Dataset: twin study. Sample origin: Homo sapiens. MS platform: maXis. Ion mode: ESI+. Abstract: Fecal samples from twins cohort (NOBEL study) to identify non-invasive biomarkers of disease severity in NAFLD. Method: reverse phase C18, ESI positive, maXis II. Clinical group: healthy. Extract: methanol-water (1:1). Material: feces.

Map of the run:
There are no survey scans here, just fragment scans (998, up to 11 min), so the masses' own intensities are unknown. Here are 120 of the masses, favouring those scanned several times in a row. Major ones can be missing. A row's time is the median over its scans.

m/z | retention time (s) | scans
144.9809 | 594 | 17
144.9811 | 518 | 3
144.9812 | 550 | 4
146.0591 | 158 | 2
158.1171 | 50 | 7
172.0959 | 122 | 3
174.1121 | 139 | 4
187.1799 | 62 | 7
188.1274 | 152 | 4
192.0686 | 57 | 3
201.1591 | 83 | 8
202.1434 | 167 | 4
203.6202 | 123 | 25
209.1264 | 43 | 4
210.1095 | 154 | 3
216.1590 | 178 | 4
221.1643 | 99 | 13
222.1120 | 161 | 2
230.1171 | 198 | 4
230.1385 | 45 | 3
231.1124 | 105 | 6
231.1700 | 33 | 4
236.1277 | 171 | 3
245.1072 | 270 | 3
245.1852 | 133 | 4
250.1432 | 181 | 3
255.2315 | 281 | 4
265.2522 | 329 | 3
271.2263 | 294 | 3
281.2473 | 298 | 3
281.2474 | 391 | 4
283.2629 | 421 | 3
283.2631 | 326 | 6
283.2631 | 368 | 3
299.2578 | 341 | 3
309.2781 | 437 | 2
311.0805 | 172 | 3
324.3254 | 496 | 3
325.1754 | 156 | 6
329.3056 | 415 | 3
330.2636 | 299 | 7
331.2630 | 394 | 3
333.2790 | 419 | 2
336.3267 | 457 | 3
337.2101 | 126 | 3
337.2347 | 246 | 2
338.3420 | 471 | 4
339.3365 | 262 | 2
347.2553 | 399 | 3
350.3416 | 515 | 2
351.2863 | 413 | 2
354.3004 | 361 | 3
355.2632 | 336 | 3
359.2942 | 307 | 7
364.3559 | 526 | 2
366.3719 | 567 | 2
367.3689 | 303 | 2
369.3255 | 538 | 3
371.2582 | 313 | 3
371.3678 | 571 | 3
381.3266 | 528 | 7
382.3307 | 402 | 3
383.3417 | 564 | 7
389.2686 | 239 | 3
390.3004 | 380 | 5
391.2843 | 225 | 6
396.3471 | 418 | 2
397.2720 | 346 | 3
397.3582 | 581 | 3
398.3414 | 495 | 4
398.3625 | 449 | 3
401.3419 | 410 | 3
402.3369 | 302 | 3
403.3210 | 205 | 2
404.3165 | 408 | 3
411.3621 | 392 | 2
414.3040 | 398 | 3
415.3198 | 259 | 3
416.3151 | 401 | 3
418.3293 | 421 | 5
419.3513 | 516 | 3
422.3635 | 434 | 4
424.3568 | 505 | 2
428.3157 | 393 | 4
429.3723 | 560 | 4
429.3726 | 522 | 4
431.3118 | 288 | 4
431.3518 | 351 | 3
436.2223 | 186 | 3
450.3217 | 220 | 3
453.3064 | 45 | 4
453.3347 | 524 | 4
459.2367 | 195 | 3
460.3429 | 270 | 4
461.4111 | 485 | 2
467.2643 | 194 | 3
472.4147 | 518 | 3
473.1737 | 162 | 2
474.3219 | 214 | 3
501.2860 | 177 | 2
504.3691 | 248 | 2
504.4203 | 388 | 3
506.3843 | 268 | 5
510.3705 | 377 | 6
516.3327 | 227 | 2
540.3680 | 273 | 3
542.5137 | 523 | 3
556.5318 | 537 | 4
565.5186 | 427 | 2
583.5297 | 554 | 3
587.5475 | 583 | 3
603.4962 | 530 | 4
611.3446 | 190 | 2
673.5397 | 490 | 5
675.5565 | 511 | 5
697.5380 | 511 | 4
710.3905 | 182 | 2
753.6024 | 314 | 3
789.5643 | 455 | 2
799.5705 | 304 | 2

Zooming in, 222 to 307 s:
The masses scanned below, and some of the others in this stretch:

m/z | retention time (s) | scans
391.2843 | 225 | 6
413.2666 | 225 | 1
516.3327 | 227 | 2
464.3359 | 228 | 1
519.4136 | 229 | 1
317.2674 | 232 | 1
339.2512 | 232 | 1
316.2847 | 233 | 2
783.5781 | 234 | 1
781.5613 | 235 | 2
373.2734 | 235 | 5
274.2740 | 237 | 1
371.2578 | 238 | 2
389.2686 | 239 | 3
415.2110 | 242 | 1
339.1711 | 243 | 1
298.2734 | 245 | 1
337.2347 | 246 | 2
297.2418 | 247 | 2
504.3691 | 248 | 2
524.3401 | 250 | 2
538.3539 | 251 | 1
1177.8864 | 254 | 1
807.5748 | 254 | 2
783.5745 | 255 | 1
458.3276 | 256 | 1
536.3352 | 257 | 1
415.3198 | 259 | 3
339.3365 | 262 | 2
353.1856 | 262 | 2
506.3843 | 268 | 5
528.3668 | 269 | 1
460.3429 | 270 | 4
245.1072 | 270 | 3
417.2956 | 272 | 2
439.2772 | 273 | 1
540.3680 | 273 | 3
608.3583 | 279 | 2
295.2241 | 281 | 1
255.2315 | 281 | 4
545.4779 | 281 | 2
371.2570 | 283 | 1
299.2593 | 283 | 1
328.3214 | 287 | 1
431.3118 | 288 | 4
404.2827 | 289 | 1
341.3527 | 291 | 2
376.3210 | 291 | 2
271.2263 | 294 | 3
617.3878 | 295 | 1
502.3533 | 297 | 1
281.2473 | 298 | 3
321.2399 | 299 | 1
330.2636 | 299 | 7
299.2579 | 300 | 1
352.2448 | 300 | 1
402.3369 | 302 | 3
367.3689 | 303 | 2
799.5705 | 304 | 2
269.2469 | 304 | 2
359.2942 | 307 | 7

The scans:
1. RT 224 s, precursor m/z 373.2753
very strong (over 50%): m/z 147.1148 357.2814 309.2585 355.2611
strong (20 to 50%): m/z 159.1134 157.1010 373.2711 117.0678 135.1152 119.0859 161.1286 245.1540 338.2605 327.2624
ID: Ion formula C24H37O3+; adduct and structure open. A better scan would help confirm this. Some main peaks are unassigned, so the spectrum may be mixed.

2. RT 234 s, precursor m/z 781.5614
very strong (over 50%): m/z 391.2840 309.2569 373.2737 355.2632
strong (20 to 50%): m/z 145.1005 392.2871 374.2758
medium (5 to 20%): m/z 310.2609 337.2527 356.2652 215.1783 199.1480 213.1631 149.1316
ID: Ion formula C48H77O8+; adduct and structure open. Class: Steroids and steroid derivatives.
Assigned peaks: 391.2840 = C24H39O4+; 373.2737 = C24H37O3+; 355.2632 = C24H35O2+; 337.2527 = C24H33O+; 309.2569 = C23H33+; 215.1783 = C16H23+; 213.1631 = C16H21+; 199.1480 = C15H19+; 149.1316 = C11H17+; 145.1005 = C11H13+

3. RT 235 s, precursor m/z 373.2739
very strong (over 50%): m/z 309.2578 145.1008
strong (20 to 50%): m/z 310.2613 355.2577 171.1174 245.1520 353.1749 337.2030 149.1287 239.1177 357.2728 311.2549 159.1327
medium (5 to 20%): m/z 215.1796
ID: Ion formula C24H37O3+; adduct and structure open. Some main peaks are unassigned, so the spectrum may be mixed.

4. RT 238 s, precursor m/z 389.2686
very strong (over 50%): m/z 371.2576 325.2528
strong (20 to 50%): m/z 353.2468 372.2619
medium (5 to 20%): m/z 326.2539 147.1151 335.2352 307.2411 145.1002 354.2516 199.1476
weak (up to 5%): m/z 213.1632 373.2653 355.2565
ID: [M+H]+ of C24H36O4; a weak lead is 3,12-Diketocholanic acid, CC(CCC(=O)O)C1CCC2C3CCC4CC(=O)CCC4(C)C3CC(=O)C12C or something close to it. Class: Steroids and steroid derivatives.
Assigned peaks: 371.2576 = C24H35O3+ (H2O lost); 353.2468 = C24H33O2+ (2 H2O lost); 335.2352 = C24H31O+ (3 H2O lost); 325.2528 = C23H33O+ (CH2O2 + H2O lost); 307.2411 = C23H31+; 213.1632 = C16H21+; 199.1476 = C15H19+; 145.1002 = C11H13+
Ranked candidates for C24H36O4 [M+H]+: 0.32 3,12-Diketocholanic acid, CC(CCC(=O)O)C1CCC2C3CCC4CC(=O)CCC4(C)C3CC(=O)C12C; 0.05 7,12-Dioxo-5beta-cholan-24-oic acid, CC(CCC(=O)O)C1CCC2C3C(=O)CC4CCCCC4(C)C3CC(=O)C12C; 0.63 not listed

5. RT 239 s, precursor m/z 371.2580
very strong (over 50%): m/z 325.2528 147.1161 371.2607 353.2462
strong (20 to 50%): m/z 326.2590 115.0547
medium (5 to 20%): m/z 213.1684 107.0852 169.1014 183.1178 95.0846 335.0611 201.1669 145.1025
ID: Elutes with scan 4, and together they fit one molecule, C24H36O4, as [M+H]+ there and [M+H-H2O]+ here. From this scan alone: Neutral losses: H2O to 353.2462, CH2O2 to 325.2528. Small ions: 147.1161 C11H15+, 107.0852 C8H11+, 95.0846 C7H11+. No confident formula. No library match.

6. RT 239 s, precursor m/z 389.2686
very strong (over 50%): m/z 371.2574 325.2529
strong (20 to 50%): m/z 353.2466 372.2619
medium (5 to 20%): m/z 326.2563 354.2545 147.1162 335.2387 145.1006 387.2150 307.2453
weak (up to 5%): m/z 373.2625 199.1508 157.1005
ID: [M+H]+ of C24H36O4; a weak lead is 3,12-Diketocholanic acid, CC(CCC(=O)O)C1CCC2C3CCC4CC(=O)CCC4(C)C3CC(=O)C12C or something close to it. Class: Steroids and steroid derivatives.
Assigned peaks: 371.2574 = C24H35O3+ (H2O lost); 353.2466 = C24H33O2+ (2 H2O lost); 325.2529 = C23H33O+ (CH2O2 + H2O lost); 147.1162 = C11H15+; 145.1006 = C11H13+
Ranked candidates for C24H36O4 [M+H]+: 0.32 3,12-Diketocholanic acid, CC(CCC(=O)O)C1CCC2C3CCC4CC(=O)CCC4(C)C3CC(=O)C12C; 0.05 7,12-Dioxo-5beta-cholan-24-oic acid, CC(CCC(=O)O)C1CCC2C3C(=O)CC4CCCCC4(C)C3CC(=O)C12C; 0.63 not listed

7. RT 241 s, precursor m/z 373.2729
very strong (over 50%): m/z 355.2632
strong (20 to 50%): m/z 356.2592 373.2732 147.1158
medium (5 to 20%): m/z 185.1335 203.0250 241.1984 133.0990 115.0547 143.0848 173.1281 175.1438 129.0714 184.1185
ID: Ion formula C24H37O3+; adduct and structure open.

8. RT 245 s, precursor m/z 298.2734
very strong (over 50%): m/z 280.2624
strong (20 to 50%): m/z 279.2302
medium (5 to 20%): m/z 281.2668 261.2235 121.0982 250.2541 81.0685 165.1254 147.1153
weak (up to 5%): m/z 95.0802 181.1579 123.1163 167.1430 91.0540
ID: Likely formula C18H35NO2 ([M+H]+, ion C18H36NO2+).
Assigned peaks: 280.2624 = C18H34NO+ (H2O lost); 181.1579 = C12H21O+; 147.1153 = C11H15+; 123.1163 = C9H15+; 81.0685 = C6H9+

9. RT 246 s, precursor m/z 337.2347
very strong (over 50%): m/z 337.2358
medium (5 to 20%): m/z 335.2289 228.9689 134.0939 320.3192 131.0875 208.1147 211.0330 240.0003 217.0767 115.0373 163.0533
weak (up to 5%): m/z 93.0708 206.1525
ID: Best ion formula, uncertain: C20H33O4+. A better scan would help confirm this.

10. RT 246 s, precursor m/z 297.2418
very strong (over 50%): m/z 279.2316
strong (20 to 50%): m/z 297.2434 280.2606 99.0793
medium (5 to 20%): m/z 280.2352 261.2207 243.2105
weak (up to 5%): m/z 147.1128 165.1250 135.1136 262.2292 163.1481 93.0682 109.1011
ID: Likely formula C18H32O3 ([M+H]+, ion C18H33O3+). Class: Fatty Acyls.
Assigned peaks: 297.2434 = C18H33O3+ (precursor); 279.2316 = C18H31O2+ (H2O lost); 261.2207 = C18H29O+ (2 H2O lost); 243.2105 = C18H27+ (3 H2O lost); 163.1481 = C12H19+; 99.0793 = C6H11O+

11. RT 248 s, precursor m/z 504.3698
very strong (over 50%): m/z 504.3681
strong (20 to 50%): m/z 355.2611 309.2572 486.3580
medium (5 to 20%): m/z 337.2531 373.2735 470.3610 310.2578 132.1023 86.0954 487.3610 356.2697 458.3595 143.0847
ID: Best ion formula, uncertain: C30H50NO5+. Class: Steroids and steroid derivatives.
Assigned peaks: 504.3681 = C30H50NO5+ (precursor); 486.3580 = C30H48NO4+ (H2O lost); 458.3595 = C29H48NO3+ (CH2O2 lost); 373.2735 = C24H37O3+; 356.2697 = C24H36O2+•; 355.2611 = C24H35O2+; 309.2572 = C23H33+; 143.0847 = C11H11+; 86.0954 = C5H12N+
Ranked candidates: 0.07 7-oxoisoleucinolithocholic acid, CCC(C)C(NC(=O)CCC(C)C1CCC2C3C(=O)CC4CC(O)CCC4(C)C3CCC12C)C(=O)O as [M+H]+; 0.05 CCC(C)C(NC(=O)CCC(C)C1CCC2C3CCC4CC(O)CCC4(C)C3CC(=O)C12C)C(=O)O as [M+H]+ (in silico); 0.05 Leucocholic acid, CC(C)CC(NC(=O)CCC(C)C1CCC2C3C(O)CC4CC(O)CCC4(C)C3CC(O)C12C)C(=O)O as [M+H-H2O]+; 0.83 not listed

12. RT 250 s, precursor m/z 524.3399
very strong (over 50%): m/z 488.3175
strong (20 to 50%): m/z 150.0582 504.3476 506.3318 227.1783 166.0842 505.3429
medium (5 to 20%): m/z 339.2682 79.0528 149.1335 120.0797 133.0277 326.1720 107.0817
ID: [M+H]+ of C29H49NO5S; a weak lead is Met-DCA, CSCCC(NC(=O)CCC(C)C1CCC2C3CCC4CC(O)CCC4(C)C3CC(O)C12C)C(=O)O or something close to it. Class: Steroids and steroid derivatives.
Assigned peaks: 488.3175 = C29H46NO3S+ (2 H2O lost); 227.1783 = C17H23+; 150.0582 = C5H12NO2S+; 133.0277 = C8H5O2+; 120.0797 = C8H10N+
Ranked candidates for C29H49NO5S [M+H]+: 0.18 Met-DCA, CSCCC(NC(=O)CCC(C)C1CCC2C3CCC4CC(O)CCC4(C)C3CC(O)C12C)C(=O)O; 0.10 Met-CDCA, CSCCC(NC(=O)CCC(C)C1CCC2C3C(O)CC4CC(O)CCC4(C)C3CCC12C)C(=O)O; 0.03 CCOC(=O)C(CS)NC(=O)CCC(C)C1CCC2C3CCC4CC(O)CCC4(C)C3CC(O)C12C (in silico); 0.69 not listed

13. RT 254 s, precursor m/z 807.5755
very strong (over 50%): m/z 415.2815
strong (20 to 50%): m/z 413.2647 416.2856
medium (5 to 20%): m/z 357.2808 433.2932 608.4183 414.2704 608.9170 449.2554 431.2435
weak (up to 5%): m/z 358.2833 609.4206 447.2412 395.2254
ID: Ion formula C48H80NaO8+; adduct and structure open.
Assigned peaks: 433.2932 = C26H41O5+

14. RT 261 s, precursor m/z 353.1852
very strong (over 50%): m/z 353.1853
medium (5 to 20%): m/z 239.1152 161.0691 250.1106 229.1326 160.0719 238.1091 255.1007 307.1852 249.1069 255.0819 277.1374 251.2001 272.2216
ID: Best ion formula, uncertain: C21H25N2O3+.

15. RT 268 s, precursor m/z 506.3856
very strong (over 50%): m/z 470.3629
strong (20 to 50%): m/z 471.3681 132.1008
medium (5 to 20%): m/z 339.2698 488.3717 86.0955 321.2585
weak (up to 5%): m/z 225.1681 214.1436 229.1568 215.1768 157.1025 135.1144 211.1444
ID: Ion formula C30H52NO5+; adduct and structure open. Class: Steroids and steroid derivatives.
Assigned peaks: 488.3717 = C30H50NO4+ (H2O lost); 470.3629 = C30H48NO3+ (2 H2O lost); 214.1436 = C11H20NO3+; 132.1008 = C6H14NO2+; 86.0955 = C5H12N+

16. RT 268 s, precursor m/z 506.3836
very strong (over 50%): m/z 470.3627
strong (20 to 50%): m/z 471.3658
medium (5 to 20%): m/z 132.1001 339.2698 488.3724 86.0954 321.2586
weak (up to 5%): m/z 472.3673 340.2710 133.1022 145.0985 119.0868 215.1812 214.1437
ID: Likely formula C30H51NO5 ([M+H]+, ion C30H52NO5+). Class: Steroids and steroid derivatives.
Assigned peaks: 488.3724 = C30H50NO4+ (H2O lost); 470.3627 = C30H48NO3+ (2 H2O lost); 86.0954 = C5H12N+
Ranked candidates for C30H51NO5 [M+H]+: 0.43 leucinodeoxycholic acid, CC(C)CC(NC(=O)CCC(C)C1CCC2C3CCC4CC(O)CCC4(C)C3CC(O)C12C)C(=O)O; 0.07 Ile-DCA, CCC(C)C(NC(=O)CCC(C)C1CCC2C3CCC4CC(O)CCC4(C)C3CC(O)C12C)C(=O)O; 0.50 not listed

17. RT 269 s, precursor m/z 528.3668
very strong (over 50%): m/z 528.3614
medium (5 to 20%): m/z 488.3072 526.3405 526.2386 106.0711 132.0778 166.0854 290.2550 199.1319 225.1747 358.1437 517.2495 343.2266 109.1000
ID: Appears at about the same time as scan 16, and the two masses fit one molecule, C30H51NO5, as [M+H]+ there and [M+Na]+ here. So this ion is probably C30H51NNaO5+.

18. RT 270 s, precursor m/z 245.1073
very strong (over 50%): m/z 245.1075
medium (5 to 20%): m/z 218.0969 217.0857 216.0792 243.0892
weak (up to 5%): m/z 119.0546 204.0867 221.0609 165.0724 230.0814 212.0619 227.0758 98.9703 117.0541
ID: Likely formula C17H12N2 ([M+H]+, ion C17H13N2+).

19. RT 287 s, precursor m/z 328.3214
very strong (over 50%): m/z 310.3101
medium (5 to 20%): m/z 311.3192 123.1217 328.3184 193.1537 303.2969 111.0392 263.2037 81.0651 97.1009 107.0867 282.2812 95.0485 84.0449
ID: Ion formula C20H42NO2+; adduct and structure open.
Assigned peaks: 328.3184 = C20H42NO2+ (precursor); 310.3101 = C20H40NO+ (H2O lost); 97.1009 = C7H13+; 95.0485 = C6H7O+; 84.0449 = C4H6NO+

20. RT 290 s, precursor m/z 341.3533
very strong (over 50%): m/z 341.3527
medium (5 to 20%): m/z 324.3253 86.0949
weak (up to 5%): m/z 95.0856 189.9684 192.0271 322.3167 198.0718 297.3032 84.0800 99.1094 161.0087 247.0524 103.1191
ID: Likely formula C21H44N2O ([M+H]+, ion C21H45N2O+). A better scan would help confirm this.
Assigned peaks: 341.3527 = C21H45N2O+ (precursor); 324.3253 = C21H42NO+ (NH3 lost); 95.0856 = C7H11+; 84.0800 = C5H10N+

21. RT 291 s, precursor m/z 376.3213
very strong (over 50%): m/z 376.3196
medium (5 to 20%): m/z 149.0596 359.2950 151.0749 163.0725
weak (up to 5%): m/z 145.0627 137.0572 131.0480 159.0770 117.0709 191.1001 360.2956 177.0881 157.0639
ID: Ion formula C24H42NO2+; adduct and structure open. A better scan would help confirm this.

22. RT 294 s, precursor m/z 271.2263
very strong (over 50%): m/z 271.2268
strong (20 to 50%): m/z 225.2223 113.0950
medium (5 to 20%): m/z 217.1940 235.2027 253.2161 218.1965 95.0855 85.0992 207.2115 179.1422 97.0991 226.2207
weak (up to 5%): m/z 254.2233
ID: Ion formula C16H31O3+; adduct and structure open. A better scan would help confirm this.

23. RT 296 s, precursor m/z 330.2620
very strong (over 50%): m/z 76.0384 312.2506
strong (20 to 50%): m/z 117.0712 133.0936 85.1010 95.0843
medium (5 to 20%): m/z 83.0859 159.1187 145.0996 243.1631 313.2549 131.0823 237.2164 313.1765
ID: Best ion formula, uncertain: C18H36NO4+. Class: Carboxylic acids and derivatives.
Assigned peaks: 312.2506 = C18H34NO3+ (H2O lost); 145.0996 = C11H13+; 95.0843 = C7H11+; 85.1010 = C6H13+; 83.0859 = C6H11+; 76.0384 = C2H6NO2+
Ranked candidates for C18H35NO4 [M+H]+: 0.21 3-hydroxyhexadecanoyl glycine, CCCCCCCCCCCCCC(O)CC(=O)NCC(=O)O; 0.79 not listed

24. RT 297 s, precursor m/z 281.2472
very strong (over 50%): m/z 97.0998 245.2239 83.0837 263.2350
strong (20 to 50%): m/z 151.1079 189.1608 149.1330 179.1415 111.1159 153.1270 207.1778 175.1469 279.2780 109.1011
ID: A weak lead: FA 18:2, C18H32O2, [M+H]+. Some main peaks are unassigned, so the spectrum may be mixed.

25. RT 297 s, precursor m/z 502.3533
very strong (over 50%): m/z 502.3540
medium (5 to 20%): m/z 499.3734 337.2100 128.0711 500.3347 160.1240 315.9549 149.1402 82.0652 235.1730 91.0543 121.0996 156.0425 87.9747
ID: Small ions: 91.0543 C7H7+, 82.0652 C5H8N+. No confident formula. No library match.

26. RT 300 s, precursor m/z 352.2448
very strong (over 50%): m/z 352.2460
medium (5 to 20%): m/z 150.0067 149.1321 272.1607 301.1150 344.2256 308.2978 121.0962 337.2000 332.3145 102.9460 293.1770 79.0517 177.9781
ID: Ion formula C18H35NNaO4+; adduct and structure open. Another ion of the same compound would help confirm this.

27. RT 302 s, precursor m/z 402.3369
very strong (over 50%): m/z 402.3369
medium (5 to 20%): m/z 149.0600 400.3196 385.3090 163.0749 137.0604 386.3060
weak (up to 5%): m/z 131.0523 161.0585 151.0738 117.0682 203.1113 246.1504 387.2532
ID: Ion formula C26H44NO2+; adduct and structure open.

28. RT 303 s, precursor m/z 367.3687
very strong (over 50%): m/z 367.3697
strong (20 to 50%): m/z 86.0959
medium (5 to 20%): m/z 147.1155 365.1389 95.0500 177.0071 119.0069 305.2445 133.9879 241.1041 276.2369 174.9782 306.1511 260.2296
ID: Small ions: 147.1155 C11H15+, 86.0959 C5H12N+. No confident formula. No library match.

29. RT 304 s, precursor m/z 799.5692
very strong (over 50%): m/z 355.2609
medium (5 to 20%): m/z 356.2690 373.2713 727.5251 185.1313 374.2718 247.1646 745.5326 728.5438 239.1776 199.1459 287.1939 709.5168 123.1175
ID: Best ion formula, uncertain: C48H79O9+.
Assigned peaks: 745.5326 = C48H73O6+ (3 H2O lost); 727.5251 = C48H71O5+; 373.2713 = C24H37O3+; 356.2690 = C24H36O2+•; 355.2609 = C24H35O2+; 239.1776 = C18H23+; 199.1459 = C15H19+; 185.1313 = C14H17+
Ranked candidates for C48H78O9 [M+H]+: 0.34 CC(CCC(=O)OC1CCC2(C)C(C1)CC(O)C1C2CC(O)C2(C)C(C(C)CCC(=O)O)CCC12)C1CCC2C3C(O)CC4CC(O)CCC4(C)C3CC(O)C12C; 0.66 not listed

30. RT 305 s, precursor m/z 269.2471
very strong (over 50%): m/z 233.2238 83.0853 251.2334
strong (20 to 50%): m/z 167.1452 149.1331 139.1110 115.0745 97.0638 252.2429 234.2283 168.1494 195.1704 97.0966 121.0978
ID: Best ion formula, uncertain: C17H33O2+.

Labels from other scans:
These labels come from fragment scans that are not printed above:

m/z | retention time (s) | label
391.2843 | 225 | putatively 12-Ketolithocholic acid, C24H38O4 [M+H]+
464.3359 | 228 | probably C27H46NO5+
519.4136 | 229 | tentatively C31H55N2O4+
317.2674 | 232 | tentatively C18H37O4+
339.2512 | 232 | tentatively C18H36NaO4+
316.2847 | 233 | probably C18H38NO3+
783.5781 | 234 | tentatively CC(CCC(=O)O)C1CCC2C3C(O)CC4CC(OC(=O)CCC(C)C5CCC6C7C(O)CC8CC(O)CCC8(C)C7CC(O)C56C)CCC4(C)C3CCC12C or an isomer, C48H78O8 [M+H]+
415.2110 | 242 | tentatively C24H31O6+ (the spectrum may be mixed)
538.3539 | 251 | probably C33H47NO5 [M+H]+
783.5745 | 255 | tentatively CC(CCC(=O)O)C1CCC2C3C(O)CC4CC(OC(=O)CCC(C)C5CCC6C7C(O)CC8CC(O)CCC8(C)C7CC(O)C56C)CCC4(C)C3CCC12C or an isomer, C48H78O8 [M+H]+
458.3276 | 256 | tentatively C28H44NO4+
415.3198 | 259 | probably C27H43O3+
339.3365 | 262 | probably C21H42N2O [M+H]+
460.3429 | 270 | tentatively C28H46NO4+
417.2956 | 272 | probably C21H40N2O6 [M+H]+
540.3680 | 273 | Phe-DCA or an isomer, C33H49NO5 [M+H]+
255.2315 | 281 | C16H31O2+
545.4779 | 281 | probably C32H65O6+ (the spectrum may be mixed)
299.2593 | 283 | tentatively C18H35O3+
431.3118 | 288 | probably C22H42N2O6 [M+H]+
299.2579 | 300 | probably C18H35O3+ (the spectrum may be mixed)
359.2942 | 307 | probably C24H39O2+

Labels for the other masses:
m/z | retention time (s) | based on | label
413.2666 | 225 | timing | probably [M+Na]+ of the molecule that gives 391.2843 (putatively 12-Ketolithocholic acid)
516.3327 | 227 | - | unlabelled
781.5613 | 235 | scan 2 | C48H77O8+
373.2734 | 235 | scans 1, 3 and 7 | probably C24H37O3+ (the spectrum may be mixed)
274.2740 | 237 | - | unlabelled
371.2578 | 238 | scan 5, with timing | probably [M+H-H2O]+ of the molecule that gives 389.2686 (tentatively 3,12-Diketocholanic acid or an isomer)
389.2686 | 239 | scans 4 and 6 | tentatively 3,12-Diketocholanic acid or an isomer, C24H36O4 [M+H]+
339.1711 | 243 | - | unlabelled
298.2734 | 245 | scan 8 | probably C18H35NO2 [M+H]+
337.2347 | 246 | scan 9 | tentatively C20H33O4+
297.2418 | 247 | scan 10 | probably C18H32O3 [M+H]+
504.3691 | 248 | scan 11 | tentatively C30H50NO5+
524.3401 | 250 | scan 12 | tentatively Met-DCA or an isomer, C29H49NO5S [M+H]+
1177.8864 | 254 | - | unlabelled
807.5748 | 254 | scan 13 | C48H80NaO8+
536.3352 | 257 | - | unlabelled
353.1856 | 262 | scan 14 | tentatively C21H25N2O3+
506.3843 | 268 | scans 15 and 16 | probably C30H51NO5 [M+H]+
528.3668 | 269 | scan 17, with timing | probably [M+Na]+ of the molecule that gives 506.3843 (C30H51NO5)
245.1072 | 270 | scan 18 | probably C17H12N2 [M+H]+
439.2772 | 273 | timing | probably [M+Na]+ of the molecule that gives 417.2956 (C21H40N2O6)
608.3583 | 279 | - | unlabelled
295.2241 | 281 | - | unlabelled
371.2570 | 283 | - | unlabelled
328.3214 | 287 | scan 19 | C20H42NO2+
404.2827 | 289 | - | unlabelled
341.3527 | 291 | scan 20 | probably C21H44N2O [M+H]+
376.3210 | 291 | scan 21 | probably C24H42NO2+
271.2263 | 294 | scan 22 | probably C16H31O3+
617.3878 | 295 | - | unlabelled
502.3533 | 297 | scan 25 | unlabelled
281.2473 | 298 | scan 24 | tentatively FA 18:2, C18H32O2 [M+H]+ (the spectrum may be mixed)
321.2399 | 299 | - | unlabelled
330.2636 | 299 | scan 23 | tentatively C18H36NO4+
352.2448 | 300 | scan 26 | probably C18H35NNaO4+
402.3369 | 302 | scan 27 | probably C26H44NO2+
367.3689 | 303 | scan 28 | unlabelled
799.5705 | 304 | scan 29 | tentatively C48H79O9+
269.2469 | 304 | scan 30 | tentatively C17H33O2+

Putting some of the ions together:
- At 225 s, 2 masses probably come from one molecule, putatively 12-Ketolithocholic acid (C24H38O4): 391.2843 [M+H]+ and 413.2666 [M+Na]+.
- At 239 s, 2 masses probably come from one molecule, tentatively 3,12-Diketocholanic acid or an isomer (C24H36O4): 389.2686 [M+H]+ and 371.2578 [M+H-H2O]+.
- At 268 s, 2 masses probably come from one molecule, C30H51NO5: 506.3843 [M+H]+ and 528.3668 [M+Na]+.
- At 272 s, 2 masses probably come from one molecule, C21H40N2O6: 417.2956 [M+H]+ and 439.2772 [M+Na]+.